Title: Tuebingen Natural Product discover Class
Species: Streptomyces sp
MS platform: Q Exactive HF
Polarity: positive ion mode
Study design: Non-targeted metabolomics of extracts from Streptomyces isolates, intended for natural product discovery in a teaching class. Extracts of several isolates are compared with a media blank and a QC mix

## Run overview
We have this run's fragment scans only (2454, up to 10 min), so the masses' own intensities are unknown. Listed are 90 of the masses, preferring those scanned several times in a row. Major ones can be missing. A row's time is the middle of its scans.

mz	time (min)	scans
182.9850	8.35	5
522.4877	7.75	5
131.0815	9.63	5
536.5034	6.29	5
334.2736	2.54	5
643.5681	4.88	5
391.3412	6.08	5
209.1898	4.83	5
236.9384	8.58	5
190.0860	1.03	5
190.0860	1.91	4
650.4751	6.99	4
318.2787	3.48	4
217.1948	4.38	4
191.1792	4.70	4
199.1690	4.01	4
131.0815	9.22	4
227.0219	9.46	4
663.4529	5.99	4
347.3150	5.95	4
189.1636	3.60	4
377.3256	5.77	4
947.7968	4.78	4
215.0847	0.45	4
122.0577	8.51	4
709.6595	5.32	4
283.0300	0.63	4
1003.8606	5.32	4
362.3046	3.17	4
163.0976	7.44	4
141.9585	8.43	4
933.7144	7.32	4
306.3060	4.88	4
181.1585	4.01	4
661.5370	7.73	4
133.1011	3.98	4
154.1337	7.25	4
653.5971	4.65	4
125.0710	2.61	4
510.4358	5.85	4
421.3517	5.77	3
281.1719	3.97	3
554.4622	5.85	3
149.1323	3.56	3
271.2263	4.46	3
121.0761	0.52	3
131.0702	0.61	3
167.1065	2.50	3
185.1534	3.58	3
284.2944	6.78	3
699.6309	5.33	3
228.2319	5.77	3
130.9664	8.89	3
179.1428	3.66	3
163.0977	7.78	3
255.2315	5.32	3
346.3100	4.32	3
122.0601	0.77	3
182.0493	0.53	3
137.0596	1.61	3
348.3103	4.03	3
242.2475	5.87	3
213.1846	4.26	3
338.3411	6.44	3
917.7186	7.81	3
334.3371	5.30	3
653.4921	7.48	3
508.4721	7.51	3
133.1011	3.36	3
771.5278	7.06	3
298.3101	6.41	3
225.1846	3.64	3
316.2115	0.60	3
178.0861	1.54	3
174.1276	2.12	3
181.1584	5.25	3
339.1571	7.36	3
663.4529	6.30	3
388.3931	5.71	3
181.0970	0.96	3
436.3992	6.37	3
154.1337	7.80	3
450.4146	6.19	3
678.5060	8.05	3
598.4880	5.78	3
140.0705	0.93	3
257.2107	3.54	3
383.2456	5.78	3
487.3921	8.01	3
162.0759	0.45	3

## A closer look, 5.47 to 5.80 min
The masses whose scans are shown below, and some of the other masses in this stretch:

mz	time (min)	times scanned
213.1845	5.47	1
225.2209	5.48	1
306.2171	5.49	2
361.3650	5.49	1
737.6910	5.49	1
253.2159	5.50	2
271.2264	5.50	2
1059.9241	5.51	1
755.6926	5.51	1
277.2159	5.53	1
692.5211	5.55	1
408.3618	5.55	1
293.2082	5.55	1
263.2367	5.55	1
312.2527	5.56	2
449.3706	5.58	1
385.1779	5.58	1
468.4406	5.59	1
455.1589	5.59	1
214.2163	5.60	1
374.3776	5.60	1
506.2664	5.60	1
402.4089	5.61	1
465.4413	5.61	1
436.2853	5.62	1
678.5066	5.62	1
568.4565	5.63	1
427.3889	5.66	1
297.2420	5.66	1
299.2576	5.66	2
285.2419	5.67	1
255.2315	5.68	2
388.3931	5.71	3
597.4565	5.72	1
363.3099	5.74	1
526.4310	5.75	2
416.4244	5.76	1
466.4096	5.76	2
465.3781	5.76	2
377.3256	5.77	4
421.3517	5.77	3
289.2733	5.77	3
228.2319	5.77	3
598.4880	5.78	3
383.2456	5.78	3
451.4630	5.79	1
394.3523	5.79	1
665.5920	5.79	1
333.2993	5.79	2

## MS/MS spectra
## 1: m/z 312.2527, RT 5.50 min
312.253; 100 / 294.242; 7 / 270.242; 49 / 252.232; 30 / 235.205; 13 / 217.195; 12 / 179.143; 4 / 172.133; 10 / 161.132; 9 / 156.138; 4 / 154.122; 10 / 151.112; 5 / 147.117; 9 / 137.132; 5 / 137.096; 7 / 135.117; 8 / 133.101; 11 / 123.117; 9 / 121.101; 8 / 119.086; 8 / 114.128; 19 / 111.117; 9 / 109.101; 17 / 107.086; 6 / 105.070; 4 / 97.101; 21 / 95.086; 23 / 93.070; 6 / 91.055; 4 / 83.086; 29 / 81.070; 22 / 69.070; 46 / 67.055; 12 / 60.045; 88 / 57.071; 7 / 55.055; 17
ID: Composition C18H34NO3+; not identified further. (p = 0.99).
Fragment ions:
- 312.253 C18H34NO3+ precursor
- 294.242 C18H32NO2+ (loss of H2O)
- 270.242 C16H32NO2+ (loss of C2H2O)
- 252.232 C16H30NO+ (loss of C2H4O2)
- 235.205 C16H27O+ (loss of C2H7NO2)
- 217.195 C16H25+
- 179.143 C12H19O+
- 172.133 C9H18NO2+
- 161.132 C12H17+
- 156.138 C9H18NO+
- 154.122 C9H16NO+
- 151.112 C10H15O+
- 147.117 C11H15+
- 137.132 C10H17+
- 137.096 C9H13O+
- 135.117 C10H15+
- 133.101 C10H13+
- 123.117 C9H15+
- 121.101 C9H13+
- 119.086 C9H11+
- 114.128 C7H16N+
- 111.117 C8H15+
- 109.101 C8H13+
- 107.086 C8H11+
- 105.070 C8H9+
- 97.101 C7H13+
- 95.086 C7H11+
- 93.070 C7H9+
- 91.055 C7H7+
- 83.086 C6H11+
- 81.070 C6H9+
- 69.070 C5H9+
- 67.055 C5H7+
- 60.045 C2H6NO+
- 57.071 C4H9+
- 55.055 C4H7+

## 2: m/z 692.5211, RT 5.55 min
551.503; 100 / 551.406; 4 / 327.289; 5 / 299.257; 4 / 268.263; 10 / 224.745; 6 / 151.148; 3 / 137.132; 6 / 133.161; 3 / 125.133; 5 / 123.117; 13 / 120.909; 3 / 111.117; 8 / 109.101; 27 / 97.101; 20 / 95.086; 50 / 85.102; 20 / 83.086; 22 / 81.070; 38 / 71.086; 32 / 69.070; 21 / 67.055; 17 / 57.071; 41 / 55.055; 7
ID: PE 32:0, C37H74NO8P, [M+H]+; phosphatidylethanolamine by its class-specific fragments.
Fragment ions:
- 551.503 C35H67O4+
- 327.289 C20H39O3+
- 137.132 C10H17+
- 125.133 C9H17+
- 123.117 C9H15+
- 111.117 C8H15+
- 109.101 C8H13+
- 97.101 C7H13+
- 95.086 C7H11+
- 85.102 C6H13+
- 83.086 C6H11+
- 81.070 C6H9+
- 71.086 C5H11+
- 69.070 C5H9+
- 67.055 C5H7+
- 57.071 C4H9+
- 55.055 C4H7+

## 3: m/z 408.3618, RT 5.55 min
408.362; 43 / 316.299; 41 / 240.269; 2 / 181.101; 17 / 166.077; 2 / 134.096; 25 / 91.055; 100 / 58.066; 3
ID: Likely formula C29H46N ([M]+, ion C29H46N+). (p = 0.95). Class: Benzene and substituted derivatives.
Chance of each structure for C29H46N [M]+:
- CCCCCCCCCCCCCC[N+](C)(Cc1ccccc1)Cc1ccccc1 (in silico): 0.17
- something else: 0.83
Fragment ions:
- 408.362 C29H46N+ precursor
- 181.101 C14H13+
- 134.096 C9H12N+
- 91.055 C7H7+

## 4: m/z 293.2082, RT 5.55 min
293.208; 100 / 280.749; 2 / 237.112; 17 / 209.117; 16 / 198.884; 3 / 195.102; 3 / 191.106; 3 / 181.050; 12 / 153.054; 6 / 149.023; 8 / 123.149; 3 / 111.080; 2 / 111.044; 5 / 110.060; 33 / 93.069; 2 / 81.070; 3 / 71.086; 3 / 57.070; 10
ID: Composition C16H30NaO3+; not identified further. Another ion of the same compound would help confirm this.

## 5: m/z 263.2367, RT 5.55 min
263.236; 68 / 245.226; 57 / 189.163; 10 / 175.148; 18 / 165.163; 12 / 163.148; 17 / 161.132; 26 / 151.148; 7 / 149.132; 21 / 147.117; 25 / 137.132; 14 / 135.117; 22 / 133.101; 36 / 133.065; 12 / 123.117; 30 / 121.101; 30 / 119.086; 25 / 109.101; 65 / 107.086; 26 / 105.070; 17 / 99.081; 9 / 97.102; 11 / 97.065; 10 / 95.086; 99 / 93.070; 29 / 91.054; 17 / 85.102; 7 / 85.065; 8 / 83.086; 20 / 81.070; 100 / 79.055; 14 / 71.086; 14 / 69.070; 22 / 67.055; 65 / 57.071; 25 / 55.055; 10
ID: Composition C18H31O+; not identified further. (p = 1.00).
Fragment ions:
- 263.236 C18H31O+ precursor
- 245.226 C18H29+ (loss of H2O)
- 189.163 C14H21+ (loss of C4H10O)
- 175.148 C13H19+ (loss of C5H12O)
- 165.163 C12H21+ (loss of C6H10O)
- 163.148 C12H19+
- 161.132 C12H17+
- 151.148 C11H19+
- 149.132 C11H17+
- 147.117 C11H15+
- 137.132 C10H17+
- 135.117 C10H15+
- 133.101 C10H13+
- 123.117 C9H15+
- 121.101 C9H13+
- 119.086 C9H11+
- 109.101 C8H13+
- 107.086 C8H11+
- 105.070 C8H9+
- 99.081 C6H11O+
- 97.102 C7H13+
- 97.065 C6H9O+
- 95.086 C7H11+
- 93.070 C7H9+
- 91.054 C7H7+
- 85.102 C6H13+
- 85.065 C5H9O+
- 83.086 C6H11+
- 81.070 C6H9+
- 79.055 C6H7+
- 71.086 C5H11+
- 69.070 C5H9+
- 67.055 C5H7+
- 57.071 C4H9+
- 55.055 C4H7+

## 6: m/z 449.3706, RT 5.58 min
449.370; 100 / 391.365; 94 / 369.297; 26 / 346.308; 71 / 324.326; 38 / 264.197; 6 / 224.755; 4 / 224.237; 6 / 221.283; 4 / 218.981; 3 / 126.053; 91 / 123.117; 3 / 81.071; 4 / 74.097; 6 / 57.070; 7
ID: Tentative composition C25H50N2NaO3+.

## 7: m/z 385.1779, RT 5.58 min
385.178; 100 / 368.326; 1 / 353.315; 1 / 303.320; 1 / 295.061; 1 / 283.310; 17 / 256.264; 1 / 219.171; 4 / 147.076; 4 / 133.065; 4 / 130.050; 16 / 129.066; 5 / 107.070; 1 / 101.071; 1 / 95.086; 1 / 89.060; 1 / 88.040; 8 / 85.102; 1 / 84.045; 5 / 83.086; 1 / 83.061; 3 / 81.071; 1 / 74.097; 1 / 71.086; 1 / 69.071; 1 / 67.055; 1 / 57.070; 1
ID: Low-mass fragments fit 147.076 C5H11N2O3+, 133.065 C9H9O+, 130.050 C5H8NO3+, 129.066 C5H9N2O2+, 101.071 C4H9N2O+, 95.086 C7H11+, 88.040 C3H6NO2+, 85.102 C6H13+, 84.045 C4H6NO+, 83.086 C6H11+, 83.061 C4H7N2+, 74.097 C4H12N+, 71.086 C5H11+, 57.070 C4H9+. Possible markers: 84.045 (glutamate or glutamine fragment).

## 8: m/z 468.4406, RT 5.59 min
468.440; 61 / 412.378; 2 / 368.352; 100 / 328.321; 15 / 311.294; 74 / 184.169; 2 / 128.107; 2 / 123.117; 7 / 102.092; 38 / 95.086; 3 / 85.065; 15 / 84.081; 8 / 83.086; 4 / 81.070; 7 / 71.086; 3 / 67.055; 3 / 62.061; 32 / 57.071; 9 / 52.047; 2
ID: Composition C29H58NO3+; not identified further.

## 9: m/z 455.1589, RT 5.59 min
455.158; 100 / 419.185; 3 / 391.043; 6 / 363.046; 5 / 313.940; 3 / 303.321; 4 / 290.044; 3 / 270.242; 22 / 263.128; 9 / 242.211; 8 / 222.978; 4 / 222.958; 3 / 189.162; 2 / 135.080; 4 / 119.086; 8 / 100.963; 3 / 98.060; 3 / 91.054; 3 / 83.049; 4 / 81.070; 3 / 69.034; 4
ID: Losses from the precursor: HCl to 419.185. Low-mass fragments fit 119.086 C9H11+, 98.060 C5H8NO+, 91.054 C7H7+, 83.049 C5H7O+, 81.070 C6H9+, 69.034 C4H5O+.

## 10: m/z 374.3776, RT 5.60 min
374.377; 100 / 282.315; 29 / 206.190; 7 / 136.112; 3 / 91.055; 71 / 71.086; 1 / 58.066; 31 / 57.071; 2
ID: [M]+ of C26H48N; a weak lead is benzyl-heptadecyl-dimethylazanium, CCCCCCCCCCCCCCCCC[N+](C)(C)Cc1ccccc1 or something close to it. (p = 0.52). Class: Benzene and substituted derivatives.
Chance of each structure for C26H48N [M]+:
- benzyl-heptadecyl-dimethylazanium, CCCCCCCCCCCCCCCCC[N+](C)(C)Cc1ccccc1: 0.42
- CCCCCCCCCCCCCCCC(C)[N+](C)(C)Cc1ccccc1 (in silico): 0.06
- something else: 0.52
Fragment ions:
- 374.377 C26H48N+ precursor
- 206.190 C14H24N+
- 136.112 C9H14N+
- 91.055 C7H7+
- 58.066 C3H8N+

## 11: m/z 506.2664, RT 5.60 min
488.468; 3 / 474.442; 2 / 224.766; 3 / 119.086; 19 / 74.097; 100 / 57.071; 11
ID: Low-mass fragments fit 119.086 C9H11+, 74.097 C4H12N+. Candidate ion formulas, none certain: C27H41NO6P+ 0.38.

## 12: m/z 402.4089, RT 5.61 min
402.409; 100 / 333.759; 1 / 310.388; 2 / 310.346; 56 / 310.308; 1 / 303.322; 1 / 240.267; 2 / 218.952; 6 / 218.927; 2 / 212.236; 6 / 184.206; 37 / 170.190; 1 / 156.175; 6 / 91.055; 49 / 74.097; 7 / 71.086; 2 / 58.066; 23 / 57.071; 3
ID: Likely formula C28H52N ([M]+, ion C28H52N+). (p = 0.92). Class: Benzene and substituted derivatives.
Chance of each structure for C28H52N [M]+:
- benzyl-didecyl-methylazanium, CCCCCCCCCC[N+](C)(CCCCCCCCCC)Cc1ccccc1: 0.44
- benzyl-dimethyl-nonadecylazanium, CCCCCCCCCCCCCCCCCCC[N+](C)(C)Cc1ccccc1: 0.07
- something else: 0.49
Fragment ions:
- 402.409 C28H52N+ precursor
- 184.206 C12H26N+
- 156.175 C10H22N+
- 91.055 C7H7+
- 74.097 C4H12N+
- 58.066 C3H8N+
- 57.071 C4H9+

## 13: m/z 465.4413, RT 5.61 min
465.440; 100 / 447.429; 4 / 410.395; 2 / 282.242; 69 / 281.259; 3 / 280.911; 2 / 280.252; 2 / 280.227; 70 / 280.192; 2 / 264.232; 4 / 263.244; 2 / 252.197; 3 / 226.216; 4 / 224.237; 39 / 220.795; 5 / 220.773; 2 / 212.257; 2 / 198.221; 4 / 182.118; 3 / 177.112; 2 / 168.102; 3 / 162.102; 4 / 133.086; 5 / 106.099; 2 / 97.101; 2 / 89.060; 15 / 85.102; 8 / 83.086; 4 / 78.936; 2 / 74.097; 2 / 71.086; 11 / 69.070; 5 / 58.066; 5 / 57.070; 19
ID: Low-mass fragments fit 89.060 C4H9O2+, 85.102 C6H13+, 83.086 C6H11+, 71.086 C5H11+, 69.070 C5H9+, 57.070 C4H9+. Possible markers: 89.060 (polyethylene glycol unit).

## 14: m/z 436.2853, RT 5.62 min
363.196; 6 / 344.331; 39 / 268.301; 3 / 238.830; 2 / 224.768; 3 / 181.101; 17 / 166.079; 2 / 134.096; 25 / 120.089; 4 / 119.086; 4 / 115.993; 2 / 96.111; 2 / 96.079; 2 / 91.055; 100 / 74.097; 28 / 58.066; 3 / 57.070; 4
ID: Low-mass fragments fit 134.096 C9H12N+, 91.055 C7H7+, 74.097 C4H12N+. Possible markers: 91.055 (benzyl or tropylium).

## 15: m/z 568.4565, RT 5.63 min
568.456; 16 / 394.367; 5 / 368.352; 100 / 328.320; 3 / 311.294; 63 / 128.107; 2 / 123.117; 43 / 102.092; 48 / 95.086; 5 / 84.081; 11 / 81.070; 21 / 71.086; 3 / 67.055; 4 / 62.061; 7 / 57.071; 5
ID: Likely formula C33H61NO6 ([M+H]+, ion C33H62NO6+).

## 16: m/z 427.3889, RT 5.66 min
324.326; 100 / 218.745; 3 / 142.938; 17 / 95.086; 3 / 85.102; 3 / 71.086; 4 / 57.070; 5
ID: Composition C25H51N2O3+; not identified further.

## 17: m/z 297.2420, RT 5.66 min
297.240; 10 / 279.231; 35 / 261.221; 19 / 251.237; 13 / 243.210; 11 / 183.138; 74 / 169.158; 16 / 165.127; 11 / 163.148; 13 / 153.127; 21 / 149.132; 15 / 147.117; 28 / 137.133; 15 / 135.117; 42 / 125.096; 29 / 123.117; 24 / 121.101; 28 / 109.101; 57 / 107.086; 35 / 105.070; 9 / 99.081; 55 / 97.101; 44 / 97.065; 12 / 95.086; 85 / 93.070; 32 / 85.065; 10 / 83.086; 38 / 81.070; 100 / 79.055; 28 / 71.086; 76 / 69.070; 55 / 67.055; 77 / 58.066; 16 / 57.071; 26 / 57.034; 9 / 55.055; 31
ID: A weak lead: FA 18:1;O2, C18H34O4, [M+H-H2O]+. (p = 0.53).
Fragment ions:
- 297.240 C18H33O3+ precursor
- 261.221 C18H29O+ (loss of 2 H2O)
- 251.237 C17H31O+ (loss of CH2O2)
- 243.210 C18H27+ (loss of 3 H2O)
- 183.138 C11H19O2+
- 169.158 C11H21O+
- 165.127 C11H17O+
- 163.148 C12H19+
- 153.127 C10H17O+
- 149.132 C11H17+
- 147.117 C11H15+
- 137.133 C10H17+
- 135.117 C10H15+
- 125.096 C8H13O+
- 123.117 C9H15+
- 121.101 C9H13+
- 109.101 C8H13+
- 107.086 C8H11+
- 105.070 C8H9+
- 99.081 C6H11O+
- 97.101 C7H13+
- 97.065 C6H9O+
- 95.086 C7H11+
- 93.070 C7H9+
- 85.065 C5H9O+
- 83.086 C6H11+
- 81.070 C6H9+
- 79.055 C6H7+
- 71.086 C5H11+
- 69.070 C5H9+
- 67.055 C5H7+
- 57.071 C4H9+
- 57.034 C3H5O+
- 55.055 C4H7+

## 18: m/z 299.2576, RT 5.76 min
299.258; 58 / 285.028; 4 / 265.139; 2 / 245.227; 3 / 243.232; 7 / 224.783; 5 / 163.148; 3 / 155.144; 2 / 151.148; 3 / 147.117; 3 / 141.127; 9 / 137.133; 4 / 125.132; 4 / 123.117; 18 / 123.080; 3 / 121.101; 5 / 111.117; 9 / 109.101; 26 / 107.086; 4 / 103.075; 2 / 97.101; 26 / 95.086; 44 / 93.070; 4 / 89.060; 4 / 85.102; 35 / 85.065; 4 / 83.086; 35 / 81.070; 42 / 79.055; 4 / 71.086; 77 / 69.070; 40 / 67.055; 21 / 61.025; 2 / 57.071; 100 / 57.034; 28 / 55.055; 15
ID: Probably MG 15:0, C18H36O4, as [M+H-H2O]+. (p = 0.81).
Fragment ions:
- 299.258 C18H35O3+ precursor
- 243.232 C15H31O2+ (loss of C3H4O)
- 141.127 C9H17O+
- 137.133 C10H17+
- 125.132 C9H17+
- 123.117 C9H15+
- 121.101 C9H13+
- 111.117 C8H15+
- 109.101 C8H13+
- 107.086 C8H11+
- 97.101 C7H13+
- 95.086 C7H11+
- 85.102 C6H13+
- 85.065 C5H9O+
- 83.086 C6H11+
- 81.070 C6H9+
- 71.086 C5H11+
- 69.070 C5H9+
- 67.055 C5H7+
- 57.071 C4H9+
- 57.034 C3H5O+
- 55.055 C4H7+

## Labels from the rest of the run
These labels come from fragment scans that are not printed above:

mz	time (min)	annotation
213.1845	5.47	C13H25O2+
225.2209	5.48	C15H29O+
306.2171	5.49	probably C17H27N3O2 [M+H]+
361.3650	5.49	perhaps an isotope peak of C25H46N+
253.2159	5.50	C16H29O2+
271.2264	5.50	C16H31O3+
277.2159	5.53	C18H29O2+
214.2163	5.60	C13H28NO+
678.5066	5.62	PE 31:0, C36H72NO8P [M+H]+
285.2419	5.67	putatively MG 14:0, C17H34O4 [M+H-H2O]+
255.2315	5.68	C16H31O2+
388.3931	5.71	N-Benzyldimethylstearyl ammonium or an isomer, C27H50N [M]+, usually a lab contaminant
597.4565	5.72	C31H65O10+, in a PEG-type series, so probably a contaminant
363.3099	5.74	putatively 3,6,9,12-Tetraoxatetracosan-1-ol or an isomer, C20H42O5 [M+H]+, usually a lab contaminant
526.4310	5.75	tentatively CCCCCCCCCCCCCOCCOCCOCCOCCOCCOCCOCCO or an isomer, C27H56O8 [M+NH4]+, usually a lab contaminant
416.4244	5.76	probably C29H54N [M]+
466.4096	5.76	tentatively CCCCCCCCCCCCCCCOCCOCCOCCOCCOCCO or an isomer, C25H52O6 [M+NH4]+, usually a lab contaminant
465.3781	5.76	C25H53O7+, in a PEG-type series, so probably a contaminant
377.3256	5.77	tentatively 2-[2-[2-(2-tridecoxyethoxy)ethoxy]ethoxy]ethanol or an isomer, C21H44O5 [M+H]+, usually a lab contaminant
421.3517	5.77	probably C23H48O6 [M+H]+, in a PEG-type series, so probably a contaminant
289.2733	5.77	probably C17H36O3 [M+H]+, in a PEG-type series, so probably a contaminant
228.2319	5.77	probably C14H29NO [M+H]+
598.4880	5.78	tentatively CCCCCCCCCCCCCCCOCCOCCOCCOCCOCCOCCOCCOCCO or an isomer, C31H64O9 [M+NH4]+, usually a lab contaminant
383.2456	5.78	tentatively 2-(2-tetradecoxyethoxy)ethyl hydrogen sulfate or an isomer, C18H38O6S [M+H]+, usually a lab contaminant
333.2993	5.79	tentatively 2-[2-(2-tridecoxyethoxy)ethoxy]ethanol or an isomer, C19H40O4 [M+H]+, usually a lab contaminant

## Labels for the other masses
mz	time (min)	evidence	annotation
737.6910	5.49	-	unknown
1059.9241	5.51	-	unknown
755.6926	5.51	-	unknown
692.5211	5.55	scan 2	PE 32:0, C37H74NO8P [M+H]+
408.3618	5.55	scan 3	probably C29H46N [M]+
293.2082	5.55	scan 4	probably C16H30NaO3+
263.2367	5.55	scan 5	C18H31O+
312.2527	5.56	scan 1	C18H34NO3+
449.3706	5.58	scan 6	tentatively C25H50N2NaO3+
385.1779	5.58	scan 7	unknown
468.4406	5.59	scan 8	probably C29H58NO3+
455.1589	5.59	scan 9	unknown
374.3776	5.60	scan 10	tentatively benzyl-heptadecyl-dimethylazanium or an isomer, C26H48N [M]+, usually a lab contaminant
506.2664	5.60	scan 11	unknown
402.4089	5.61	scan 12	probably C28H52N [M]+
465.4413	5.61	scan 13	unknown
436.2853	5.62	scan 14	unknown
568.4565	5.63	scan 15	probably C33H61NO6 [M+H]+
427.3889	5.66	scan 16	probably C25H51N2O3+
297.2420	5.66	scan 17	tentatively FA 18:1;O2, C18H34O4 [M+H-H2O]+
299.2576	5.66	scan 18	likely MG 15:0, C18H36O4 [M+H-H2O]+
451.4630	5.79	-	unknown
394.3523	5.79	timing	probably [M+NH4]+ of the molecule that gives 377.3256 (C21H44O5), usually a lab contaminant
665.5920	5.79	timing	probably [2M+H]+ of the molecule that gives 333.2993 (tentatively 2-[2-(2-tridecoxyethoxy)ethoxy]ethanol or an isomer), usually a lab contaminant

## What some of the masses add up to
- At 5.77 min, 2 masses probably come from one molecule, tentatively 2-[2-[2-(2-tridecoxyethoxy)ethoxy]ethoxy]ethanol or an isomer (C21H44O5), usually a lab contaminant: 377.3256 [M+H]+ and 394.3523 [M+NH4]+.
- At 5.79 min, 2 masses probably come from one molecule, tentatively 2-[2-(2-tridecoxyethoxy)ethoxy]ethanol or an isomer (C19H40O4), usually a lab contaminant: 333.2993 [M+H]+ and 665.5920 [2M+H]+.